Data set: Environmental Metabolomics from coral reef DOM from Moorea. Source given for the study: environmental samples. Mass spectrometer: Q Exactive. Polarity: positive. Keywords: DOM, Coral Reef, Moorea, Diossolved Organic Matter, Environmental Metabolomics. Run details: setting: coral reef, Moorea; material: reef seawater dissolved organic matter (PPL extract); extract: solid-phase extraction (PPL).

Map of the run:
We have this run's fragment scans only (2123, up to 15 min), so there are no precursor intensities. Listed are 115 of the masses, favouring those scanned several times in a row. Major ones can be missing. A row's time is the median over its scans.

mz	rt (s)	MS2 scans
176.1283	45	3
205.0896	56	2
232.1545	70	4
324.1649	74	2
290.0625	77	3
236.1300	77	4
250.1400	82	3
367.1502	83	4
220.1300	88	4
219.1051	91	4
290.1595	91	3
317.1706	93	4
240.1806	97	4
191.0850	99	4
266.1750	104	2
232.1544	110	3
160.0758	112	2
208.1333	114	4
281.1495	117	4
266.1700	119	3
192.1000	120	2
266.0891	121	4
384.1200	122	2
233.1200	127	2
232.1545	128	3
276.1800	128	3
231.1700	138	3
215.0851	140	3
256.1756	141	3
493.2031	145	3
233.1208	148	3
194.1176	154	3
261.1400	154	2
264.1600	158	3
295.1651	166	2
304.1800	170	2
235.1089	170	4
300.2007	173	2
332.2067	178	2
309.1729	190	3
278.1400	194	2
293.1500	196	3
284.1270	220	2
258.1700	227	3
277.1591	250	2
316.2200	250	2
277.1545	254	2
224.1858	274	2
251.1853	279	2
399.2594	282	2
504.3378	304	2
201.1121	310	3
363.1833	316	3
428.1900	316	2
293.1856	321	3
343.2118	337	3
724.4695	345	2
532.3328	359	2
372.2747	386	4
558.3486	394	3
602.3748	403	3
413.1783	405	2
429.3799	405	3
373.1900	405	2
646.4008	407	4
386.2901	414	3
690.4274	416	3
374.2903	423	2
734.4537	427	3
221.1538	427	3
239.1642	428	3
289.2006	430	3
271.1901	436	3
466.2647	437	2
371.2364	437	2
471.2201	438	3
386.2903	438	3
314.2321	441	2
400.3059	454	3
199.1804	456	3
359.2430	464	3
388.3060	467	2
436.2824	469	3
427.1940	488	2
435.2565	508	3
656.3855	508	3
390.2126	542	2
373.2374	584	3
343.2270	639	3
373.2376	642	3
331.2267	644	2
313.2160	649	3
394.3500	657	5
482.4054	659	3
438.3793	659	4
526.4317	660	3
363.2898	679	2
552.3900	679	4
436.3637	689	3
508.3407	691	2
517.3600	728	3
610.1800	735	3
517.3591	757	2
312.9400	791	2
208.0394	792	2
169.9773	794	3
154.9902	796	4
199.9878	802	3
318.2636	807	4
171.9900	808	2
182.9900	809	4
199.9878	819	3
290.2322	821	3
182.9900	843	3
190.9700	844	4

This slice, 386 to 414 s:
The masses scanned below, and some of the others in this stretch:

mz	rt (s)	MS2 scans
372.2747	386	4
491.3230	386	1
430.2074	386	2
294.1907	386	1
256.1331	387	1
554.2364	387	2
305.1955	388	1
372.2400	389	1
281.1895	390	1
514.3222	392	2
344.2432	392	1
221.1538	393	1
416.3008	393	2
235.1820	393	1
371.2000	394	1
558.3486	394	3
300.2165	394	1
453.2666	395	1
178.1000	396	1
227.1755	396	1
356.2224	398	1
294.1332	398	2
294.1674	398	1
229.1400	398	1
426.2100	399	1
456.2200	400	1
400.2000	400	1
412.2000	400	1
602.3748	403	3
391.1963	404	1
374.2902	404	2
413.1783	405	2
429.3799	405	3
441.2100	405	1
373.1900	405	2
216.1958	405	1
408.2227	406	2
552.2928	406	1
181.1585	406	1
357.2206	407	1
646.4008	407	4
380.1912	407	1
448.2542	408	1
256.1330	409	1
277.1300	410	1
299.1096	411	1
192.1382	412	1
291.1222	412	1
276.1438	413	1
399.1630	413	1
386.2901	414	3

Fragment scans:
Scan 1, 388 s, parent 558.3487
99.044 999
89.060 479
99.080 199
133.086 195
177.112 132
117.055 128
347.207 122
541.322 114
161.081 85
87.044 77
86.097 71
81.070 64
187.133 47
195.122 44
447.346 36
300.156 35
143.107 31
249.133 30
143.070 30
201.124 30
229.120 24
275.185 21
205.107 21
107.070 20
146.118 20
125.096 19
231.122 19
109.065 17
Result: Likely formula C25H48O12 ([M+NH4]+, ion C25H52NO12+).
Assigned peaks:
541.322 C25H49O12+
195.122 C8H19O5+
187.133 C10H19O3+
177.112 C8H17O4+
161.081 C7H13O4+
133.086 C6H13O3+
117.055 C5H9O3+
99.080 C6H11O+
99.044 C5H7O2+
89.060 C4H9O2+
87.044 C4H7O2+
81.070 C6H9+

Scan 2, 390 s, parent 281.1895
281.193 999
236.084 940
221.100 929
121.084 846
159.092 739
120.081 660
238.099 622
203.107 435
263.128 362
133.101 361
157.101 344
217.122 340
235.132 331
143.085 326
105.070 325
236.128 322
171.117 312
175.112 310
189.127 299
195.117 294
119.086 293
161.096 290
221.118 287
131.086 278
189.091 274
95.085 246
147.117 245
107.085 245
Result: Fragments with one fitting formula: 171.117 C13H15+, 157.101 C12H13+, 147.117 C11H15+, 143.085 C11H11+, 133.101 C10H13+, 131.086 C10H11+, 119.086 C9H11+, 107.085 C8H11+, 105.070 C8H9+, 95.085 C7H11+.

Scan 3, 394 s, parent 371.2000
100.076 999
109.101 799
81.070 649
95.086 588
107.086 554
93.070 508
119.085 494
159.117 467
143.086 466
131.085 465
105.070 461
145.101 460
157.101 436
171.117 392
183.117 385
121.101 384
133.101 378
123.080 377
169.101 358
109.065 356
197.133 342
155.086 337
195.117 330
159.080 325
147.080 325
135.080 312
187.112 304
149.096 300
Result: Fragments with one fitting formula: 171.117 C13H15+, 169.101 C13H13+, 159.117 C12H15+, 157.101 C12H13+, 155.086 C12H11+, 149.096 C10H13O+, 145.101 C11H13+, 143.086 C11H11+, 135.080 C9H11O+, 133.101 C10H13+, 131.085 C10H11+, 123.080 C8H11O+, 121.101 C9H13+, 119.085 C9H11+, 109.101 C8H13+, 109.065 C7H9O+, 107.086 C8H11+, 105.070 C8H9+, 100.076 C5H10NO+, 95.086 C7H11+, 93.070 C7H9+, 81.070 C6H9+. Candidate ion formulas, none certain: C18H31N2O4S+, score 0.46.

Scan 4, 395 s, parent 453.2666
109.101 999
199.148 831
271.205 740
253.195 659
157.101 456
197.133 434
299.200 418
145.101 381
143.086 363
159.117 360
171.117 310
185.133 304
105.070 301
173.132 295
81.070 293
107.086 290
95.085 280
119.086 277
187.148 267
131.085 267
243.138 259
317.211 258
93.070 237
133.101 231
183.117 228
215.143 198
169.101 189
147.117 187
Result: Candidate ion formulas, none certain: C25H41O5S+, score 0.86. Assuming C25H41O5S+: peaks explained: 317.211 C20H29O3+, 299.200 C20H27O2+, 271.205 C19H27O+, 253.195 C19H25+, 243.138 C16H19O2+, 215.143 C15H19O+, 199.148 C15H19+, 197.133 C15H17+, 187.148 C14H19+, 185.133 C14H17+, 183.117 C14H15+, 173.132 C13H17+, 171.117 C13H15+, 169.101 C13H13+, 159.117 C12H15+, 157.101 C12H13+, 147.117 C11H15+, 145.101 C11H13+, 143.086 C11H11+, 133.101 C10H13+, 131.085 C10H11+, 119.086 C9H11+, 109.101 C8H13+, 107.086 C8H11+, 105.070 C8H9+, 95.085 C7H11+, 93.070 C7H9+, 81.070 C6H9+.

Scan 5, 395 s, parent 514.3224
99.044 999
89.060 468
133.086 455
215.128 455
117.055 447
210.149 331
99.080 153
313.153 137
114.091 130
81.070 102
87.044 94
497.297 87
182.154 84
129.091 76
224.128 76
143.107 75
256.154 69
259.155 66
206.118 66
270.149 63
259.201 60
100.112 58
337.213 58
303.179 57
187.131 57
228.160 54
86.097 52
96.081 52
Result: Composition C23H48NO11+; not identified further.
Assigned peaks:
497.297 C23H45O11+
270.149 C17H20NO2+
259.155 C13H23O5+
256.154 C13H22NO4+
228.160 C12H22NO3+
224.128 C12H18NO3+
215.128 C11H19O4+
210.149 C12H20NO2+
206.118 C12H16NO2+
182.154 C11H20NO+
143.107 C8H15O2+
133.086 C6H13O3+
129.091 C7H13O2+
117.055 C5H9O3+
99.080 C6H11O+
99.044 C5H7O2+
89.060 C4H9O2+
87.044 C4H7O2+
81.070 C6H9+

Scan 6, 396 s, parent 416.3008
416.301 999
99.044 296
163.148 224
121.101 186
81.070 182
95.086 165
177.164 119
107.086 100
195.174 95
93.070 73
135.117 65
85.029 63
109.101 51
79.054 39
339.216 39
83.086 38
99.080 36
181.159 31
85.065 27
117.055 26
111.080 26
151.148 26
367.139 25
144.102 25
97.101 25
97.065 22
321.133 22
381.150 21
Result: Best ion formula, uncertain: C22H42NO6+.
Assigned peaks:
416.301 precursor
339.216 C19H31O5+
195.174 C13H23O+
181.159 C12H21O+
177.164 C13H21+
163.148 C12H19+
151.148 C11H19+
135.117 C10H15+
121.101 C9H13+
117.055 C5H9O3+
111.080 C7H11O+
109.101 C8H13+
107.086 C8H11+
99.080 C6H11O+
99.044 C5H7O2+
97.101 C7H13+
97.065 C6H9O+
95.086 C7H11+
93.070 C7H9+
85.065 C5H9O+
85.029 C4H5O2+
83.086 C6H11+
81.070 C6H9+
79.054 C6H7+

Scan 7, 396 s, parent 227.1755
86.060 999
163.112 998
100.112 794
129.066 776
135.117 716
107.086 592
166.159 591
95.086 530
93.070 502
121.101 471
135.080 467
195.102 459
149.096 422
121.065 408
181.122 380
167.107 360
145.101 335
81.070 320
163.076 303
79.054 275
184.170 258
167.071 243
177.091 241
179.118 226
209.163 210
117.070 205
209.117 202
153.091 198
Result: Composition C12H23N2O2+; not identified further.
Assigned peaks:
184.170 C11H22NO+
181.122 C11H17O2+
179.118 C10H15N2O+
167.107 C10H15O2+
166.159 C11H20N+
163.112 C11H15O+
153.091 C9H13O2+
149.096 C10H13O+
145.101 C11H13+
135.117 C10H15+
135.080 C9H11O+
129.066 C5H9N2O2+
121.101 C9H13+
121.065 C8H9O+
117.070 C9H9+
107.086 C8H11+
100.112 C6H14N+
95.086 C7H11+
93.070 C7H9+
86.060 C4H8NO+
81.070 C6H9+
79.054 C6H7+

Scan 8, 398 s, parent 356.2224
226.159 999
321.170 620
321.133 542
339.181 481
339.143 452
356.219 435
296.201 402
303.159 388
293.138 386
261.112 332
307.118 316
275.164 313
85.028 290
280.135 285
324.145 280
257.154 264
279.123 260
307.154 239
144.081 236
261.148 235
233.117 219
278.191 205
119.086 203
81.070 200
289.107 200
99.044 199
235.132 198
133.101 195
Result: Best ion formula, uncertain: C22H30NO3+.
Assigned peaks:
356.219 precursor
296.201 C20H26NO+
278.191 C20H24N+
275.164 C17H23O3+
261.148 C16H21O3+
257.154 C17H21O2+
235.132 C14H19O3+
233.117 C14H17O3+
226.159 C16H20N+
144.081 C10H10N+
133.101 C10H13+
119.086 C9H11+
99.044 C5H7O2+
85.028 C4H5O2+
81.070 C6H9+

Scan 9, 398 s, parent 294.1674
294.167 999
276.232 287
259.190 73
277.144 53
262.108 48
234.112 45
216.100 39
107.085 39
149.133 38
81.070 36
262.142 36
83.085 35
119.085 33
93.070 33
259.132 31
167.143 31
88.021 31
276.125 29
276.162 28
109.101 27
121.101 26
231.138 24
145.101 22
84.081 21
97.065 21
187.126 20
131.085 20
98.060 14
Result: Composition C14H25NNaO4+; not identified further. This ion alone may not settle the call.

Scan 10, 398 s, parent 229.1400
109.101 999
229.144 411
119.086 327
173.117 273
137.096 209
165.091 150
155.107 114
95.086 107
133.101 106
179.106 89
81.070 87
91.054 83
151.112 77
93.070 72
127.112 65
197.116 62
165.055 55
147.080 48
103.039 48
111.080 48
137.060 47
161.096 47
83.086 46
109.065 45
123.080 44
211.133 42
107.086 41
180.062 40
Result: Unknown.

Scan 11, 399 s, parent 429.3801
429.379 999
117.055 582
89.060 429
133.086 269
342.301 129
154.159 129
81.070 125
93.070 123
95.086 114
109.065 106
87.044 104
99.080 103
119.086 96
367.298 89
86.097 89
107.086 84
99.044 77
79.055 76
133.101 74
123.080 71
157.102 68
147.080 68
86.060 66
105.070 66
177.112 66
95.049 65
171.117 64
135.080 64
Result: Fragments with one fitting formula: 171.117 C13H15+, 157.102 C12H13+, 154.159 C10H20N+, 135.080 C9H11O+, 133.101 C10H13+, 133.086 C6H13O3+, 123.080 C8H11O+, 119.086 C9H11+, 117.055 C5H9O3+, 109.065 C7H9O+, 107.086 C8H11+, 105.070 C8H9+, 99.080 C6H11O+, 99.044 C5H7O2+, 95.086 C7H11+, 95.049 C6H7O+, 93.070 C7H9+, 89.060 C4H9O2+, 87.044 C4H7O2+, 86.097 C5H12N+, 86.060 C4H8NO+, 81.070 C6H9+, 79.055 C6H7+.

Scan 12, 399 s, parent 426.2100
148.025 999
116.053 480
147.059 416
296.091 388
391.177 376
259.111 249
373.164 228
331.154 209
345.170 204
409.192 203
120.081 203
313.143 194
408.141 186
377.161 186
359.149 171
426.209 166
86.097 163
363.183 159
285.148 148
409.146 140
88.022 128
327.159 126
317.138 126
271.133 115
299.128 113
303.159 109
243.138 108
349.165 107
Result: Best ion formula, uncertain: C21H32NO8+. This scan alone may not settle the call.
Assigned peaks:
426.209 precursor
391.177 C21H27O7+
373.164 C21H25O6+
359.149 C20H23O6+
349.165 C19H25O6+
345.170 C20H25O5+
331.154 C19H23O5+
327.159 C20H23O4+
317.138 C18H21O5+
313.143 C19H21O4+
303.159 C18H23O4+
299.128 C18H19O4+
285.148 C18H21O3+
243.138 C16H19O2+

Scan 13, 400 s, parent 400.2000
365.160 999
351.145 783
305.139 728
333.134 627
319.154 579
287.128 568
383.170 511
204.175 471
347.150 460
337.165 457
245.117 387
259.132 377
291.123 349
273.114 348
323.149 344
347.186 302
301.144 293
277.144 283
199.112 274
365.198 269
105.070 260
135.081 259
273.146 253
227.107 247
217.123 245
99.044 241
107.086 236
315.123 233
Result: Fragments with one fitting formula: 135.081 C9H11O+, 107.086 C8H11+, 105.070 C8H9+, 99.044 C5H7O2+.

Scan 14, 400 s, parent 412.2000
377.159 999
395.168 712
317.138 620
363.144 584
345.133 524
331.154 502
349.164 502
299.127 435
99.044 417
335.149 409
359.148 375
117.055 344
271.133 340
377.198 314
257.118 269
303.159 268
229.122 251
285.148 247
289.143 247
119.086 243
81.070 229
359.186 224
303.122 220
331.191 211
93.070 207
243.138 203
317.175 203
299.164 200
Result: Likely metal adduct ion.

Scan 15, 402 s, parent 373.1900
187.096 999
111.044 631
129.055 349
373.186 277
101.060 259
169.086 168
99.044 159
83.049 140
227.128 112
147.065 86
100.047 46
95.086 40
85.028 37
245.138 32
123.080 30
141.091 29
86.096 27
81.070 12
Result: The ion at 187.096 would be the monomer if this is a proton-bound dimer. Fragments with one fitting formula: 147.065 C6H11O4+, 129.055 C6H9O3+, 111.044 C6H7O2+, 101.060 C5H9O2+, 99.044 C5H7O2+, 83.049 C5H7O+. Candidate ion formulas, none certain: C16H29N4O4S+, score 0.28.

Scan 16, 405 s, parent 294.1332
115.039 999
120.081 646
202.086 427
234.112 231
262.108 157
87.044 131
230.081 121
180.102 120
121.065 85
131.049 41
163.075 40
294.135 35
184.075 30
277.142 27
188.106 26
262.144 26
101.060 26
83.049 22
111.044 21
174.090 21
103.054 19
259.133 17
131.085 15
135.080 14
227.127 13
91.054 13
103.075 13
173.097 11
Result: [M+H]+ of C15H19NO5, probably COC(=O)CCC(=O)NC(Cc1ccccc1)C(=O)OC. Likely class: Carboxylic acids and derivatives.
Assigned peaks:
294.135 precursor
262.108 C14H16NO4+
234.112 C13H16NO3+
230.081 C13H12NO3+
202.086 C12H12NO2+
180.102 C10H14NO2+ (*NC(Cc1ccccc1)C(=O)OC)
163.075 C10H11O2+ (*C(Cc1ccccc1)C(=O)OC)
131.049 C9H7O+
121.065 C8H9O+
120.081 C8H10N+ phenylalanine immonium
115.039 C5H7O3+ (*C(=O)CCC(=O)OC)
87.044 C4H7O2+ (*CCC(=O)OC)
Candidates for C15H19NO5 [M+H]+, with the chance of each:
COC(=O)CCC(=O)NC(Cc1ccccc1)C(=O)OC, p=74%
not listed, p=26%

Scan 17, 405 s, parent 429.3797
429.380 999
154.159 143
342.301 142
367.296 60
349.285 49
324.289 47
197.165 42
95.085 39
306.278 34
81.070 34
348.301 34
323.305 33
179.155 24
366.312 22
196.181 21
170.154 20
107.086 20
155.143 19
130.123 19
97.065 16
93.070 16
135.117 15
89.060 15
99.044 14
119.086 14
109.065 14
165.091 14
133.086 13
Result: Fragments with one fitting formula: 170.154 C10H20NO+, 155.143 C10H19O+, 154.159 C10H20N+, 135.117 C10H15+, 133.086 C6H13O3+, 130.123 C7H16NO+, 119.086 C9H11+, 109.065 C7H9O+, 107.086 C8H11+, 99.044 C5H7O2+, 97.065 C6H9O+, 95.085 C7H11+, 93.070 C7H9+, 89.060 C4H9O2+, 81.070 C6H9+.

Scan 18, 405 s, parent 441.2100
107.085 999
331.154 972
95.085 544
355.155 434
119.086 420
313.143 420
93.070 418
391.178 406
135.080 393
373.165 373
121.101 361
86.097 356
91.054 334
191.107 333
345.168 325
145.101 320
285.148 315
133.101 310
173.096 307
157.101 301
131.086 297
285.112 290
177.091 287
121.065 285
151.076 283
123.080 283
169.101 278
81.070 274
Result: Fragments with one fitting formula: 169.101 C13H13+, 157.101 C12H13+, 151.076 C9H11O2+, 145.101 C11H13+, 135.080 C9H11O+, 133.101 C10H13+, 131.086 C10H11+, 123.080 C8H11O+, 121.101 C9H13+, 121.065 C8H9O+, 119.086 C9H11+, 107.085 C8H11+, 95.085 C7H11+, 93.070 C7H9+, 91.054 C7H7+, 86.097 C5H12N+, 81.070 C6H9+.

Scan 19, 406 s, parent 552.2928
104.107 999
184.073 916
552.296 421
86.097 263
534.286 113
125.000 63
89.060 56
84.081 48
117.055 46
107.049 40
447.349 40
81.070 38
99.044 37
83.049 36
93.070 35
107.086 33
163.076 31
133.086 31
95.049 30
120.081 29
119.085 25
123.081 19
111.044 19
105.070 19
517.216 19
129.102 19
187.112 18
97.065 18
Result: Candidate ion formulas, none certain: C30H43NNaO7+, score 0.51. If right, neutral C30H43NO7, [M+Na]+. Assuming C30H43NNaO7+: assigned product ions: 117.055 C5H9O3+, 107.049 C7H7O+, 104.107 C5H14NO+, 86.097 C5H12N+, 84.081 C5H10N+.

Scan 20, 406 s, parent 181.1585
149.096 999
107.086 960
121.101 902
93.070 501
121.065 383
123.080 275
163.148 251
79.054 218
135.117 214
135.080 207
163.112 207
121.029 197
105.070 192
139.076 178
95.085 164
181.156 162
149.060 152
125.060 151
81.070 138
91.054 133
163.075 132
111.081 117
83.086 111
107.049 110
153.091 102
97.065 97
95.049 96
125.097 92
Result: Composition C12H21O+; not identified further.
Assigned peaks:
163.148 C12H19+
135.117 C10H15+
125.097 C8H13O+
123.080 C8H11O+
121.101 C9H13+
111.081 C7H11O+
107.086 C8H11+
97.065 C6H9O+
95.085 C7H11+
95.049 C6H7O+
93.070 C7H9+
91.054 C7H7+
83.086 C6H11+
81.070 C6H9+
79.054 C6H7+

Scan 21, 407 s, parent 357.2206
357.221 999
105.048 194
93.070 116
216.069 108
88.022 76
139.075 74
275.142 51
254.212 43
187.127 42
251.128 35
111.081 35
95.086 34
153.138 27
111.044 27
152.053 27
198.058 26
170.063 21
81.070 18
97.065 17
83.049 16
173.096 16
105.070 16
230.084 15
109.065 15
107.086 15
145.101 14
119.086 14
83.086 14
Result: Best ion formula, uncertain: C18H33N2O3S+.
Assigned peaks:
357.221 precursor
275.142 C12H23N2O3S+
254.212 C15H28NO2+
230.084 C10H16NO3S+
216.069 C9H14NO3S+
198.058 C9H12NO2S+
187.127 C9H19N2S+
173.096 C12H13O+
170.063 C8H12NOS+
153.138 C9H17N2+
152.053 C8H10NS+
145.101 C11H13+
139.075 C8H11O2+
119.086 C9H11+
111.081 C7H11O+
111.044 C6H7O2+
109.065 C7H9O+
107.086 C8H11+
105.070 C8H9+
105.048 C3H9N2S+
97.065 C6H9O+
95.086 C7H11+
93.070 C7H9+
88.022 C3H6NS+
83.086 C6H11+
83.049 C5H7O+
81.070 C6H9+

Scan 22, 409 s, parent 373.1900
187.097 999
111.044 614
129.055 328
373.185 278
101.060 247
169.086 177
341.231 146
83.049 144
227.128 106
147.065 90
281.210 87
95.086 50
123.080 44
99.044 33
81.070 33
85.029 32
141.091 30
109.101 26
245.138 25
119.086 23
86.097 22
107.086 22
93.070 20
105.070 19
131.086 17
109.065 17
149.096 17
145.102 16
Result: The ion at 187.097 would be the monomer if this is a proton-bound dimer. Fragments with one fitting formula: 147.065 C6H11O4+, 129.055 C6H9O3+, 111.044 C6H7O2+, 101.060 C5H9O2+, 83.049 C5H7O+. Candidate ion formulas, none certain: C16H29N4O4S+, score 0.22.

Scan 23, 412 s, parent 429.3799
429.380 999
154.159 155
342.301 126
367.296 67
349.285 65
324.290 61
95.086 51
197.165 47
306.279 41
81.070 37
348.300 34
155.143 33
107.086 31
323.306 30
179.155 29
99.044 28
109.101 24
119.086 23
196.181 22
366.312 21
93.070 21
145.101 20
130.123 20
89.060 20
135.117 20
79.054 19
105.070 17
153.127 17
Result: Fragments with one fitting formula: 155.143 C10H19O+, 154.159 C10H20N+, 153.127 C10H17O+, 145.101 C11H13+, 135.117 C10H15+, 130.123 C7H16NO+, 119.086 C9H11+, 109.101 C8H13+, 107.086 C8H11+, 105.070 C8H9+, 99.044 C5H7O2+, 95.086 C7H11+, 93.070 C7H9+, 89.060 C4H9O2+, 81.070 C6H9+, 79.054 C6H7+. Candidate ion formulas, none certain: C23H49N4O3+, score 0.14.

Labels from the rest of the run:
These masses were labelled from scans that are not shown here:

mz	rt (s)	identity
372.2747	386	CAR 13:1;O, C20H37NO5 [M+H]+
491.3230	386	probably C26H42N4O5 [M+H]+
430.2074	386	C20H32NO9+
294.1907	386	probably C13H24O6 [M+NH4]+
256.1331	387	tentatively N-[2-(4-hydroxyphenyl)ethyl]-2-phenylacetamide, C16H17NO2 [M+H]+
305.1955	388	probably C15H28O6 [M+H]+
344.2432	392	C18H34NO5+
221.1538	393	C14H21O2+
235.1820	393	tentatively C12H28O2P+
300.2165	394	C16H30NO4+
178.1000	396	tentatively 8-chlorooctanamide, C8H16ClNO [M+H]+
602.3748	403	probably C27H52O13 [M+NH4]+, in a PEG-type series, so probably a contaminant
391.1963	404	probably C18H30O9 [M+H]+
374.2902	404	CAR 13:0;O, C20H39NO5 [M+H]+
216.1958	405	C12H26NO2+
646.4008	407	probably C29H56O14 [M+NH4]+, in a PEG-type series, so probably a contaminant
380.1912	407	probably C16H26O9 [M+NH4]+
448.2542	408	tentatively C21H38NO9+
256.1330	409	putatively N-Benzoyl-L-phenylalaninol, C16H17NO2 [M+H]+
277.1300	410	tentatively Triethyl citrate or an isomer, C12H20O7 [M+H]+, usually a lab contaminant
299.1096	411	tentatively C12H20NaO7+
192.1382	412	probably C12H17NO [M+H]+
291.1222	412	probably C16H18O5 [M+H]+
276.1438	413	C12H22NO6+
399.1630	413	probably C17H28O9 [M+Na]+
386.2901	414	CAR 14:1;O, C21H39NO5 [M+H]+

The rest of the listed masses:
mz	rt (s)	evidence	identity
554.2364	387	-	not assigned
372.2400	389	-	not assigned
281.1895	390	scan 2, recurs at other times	not assigned (perhaps background, or a peak's tail)
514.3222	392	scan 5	C23H48NO11+, in a PEG-type series, so probably a contaminant
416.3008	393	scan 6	tentatively C22H42NO6+
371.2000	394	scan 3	not assigned
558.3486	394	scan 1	probably C25H48O12 [M+NH4]+, in a PEG-type series, so probably a contaminant
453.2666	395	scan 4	not assigned
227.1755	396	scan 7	C12H23N2O2+
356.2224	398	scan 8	tentatively C22H30NO3+
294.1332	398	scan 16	likely COC(=O)CCC(=O)NC(Cc1ccccc1)C(=O)OC, C15H19NO5 [M+H]+
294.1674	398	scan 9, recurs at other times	probably C14H25NNaO4+ (perhaps background, or a peak's tail)
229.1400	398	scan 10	not assigned
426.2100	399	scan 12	tentatively C21H32NO8+
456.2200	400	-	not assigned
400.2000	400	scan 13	not assigned
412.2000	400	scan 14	probably a metal adduct ion
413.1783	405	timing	probably [M+Na]+ of the molecule that gives 391.1963 (C18H30O9)
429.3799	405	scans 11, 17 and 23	not assigned
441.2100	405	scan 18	not assigned
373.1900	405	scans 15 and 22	not assigned
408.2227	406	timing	probably [M+NH4]+ of the molecule that gives 391.1963 (C18H30O9)
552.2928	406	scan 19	not assigned
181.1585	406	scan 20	C12H21O+
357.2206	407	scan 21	tentatively C18H33N2O3S+

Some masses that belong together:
- At 404 s, 3 masses probably come from one molecule, C18H30O9: 391.1963 [M+H]+, 413.1783 [M+Na]+ and 408.2227 [M+NH4]+.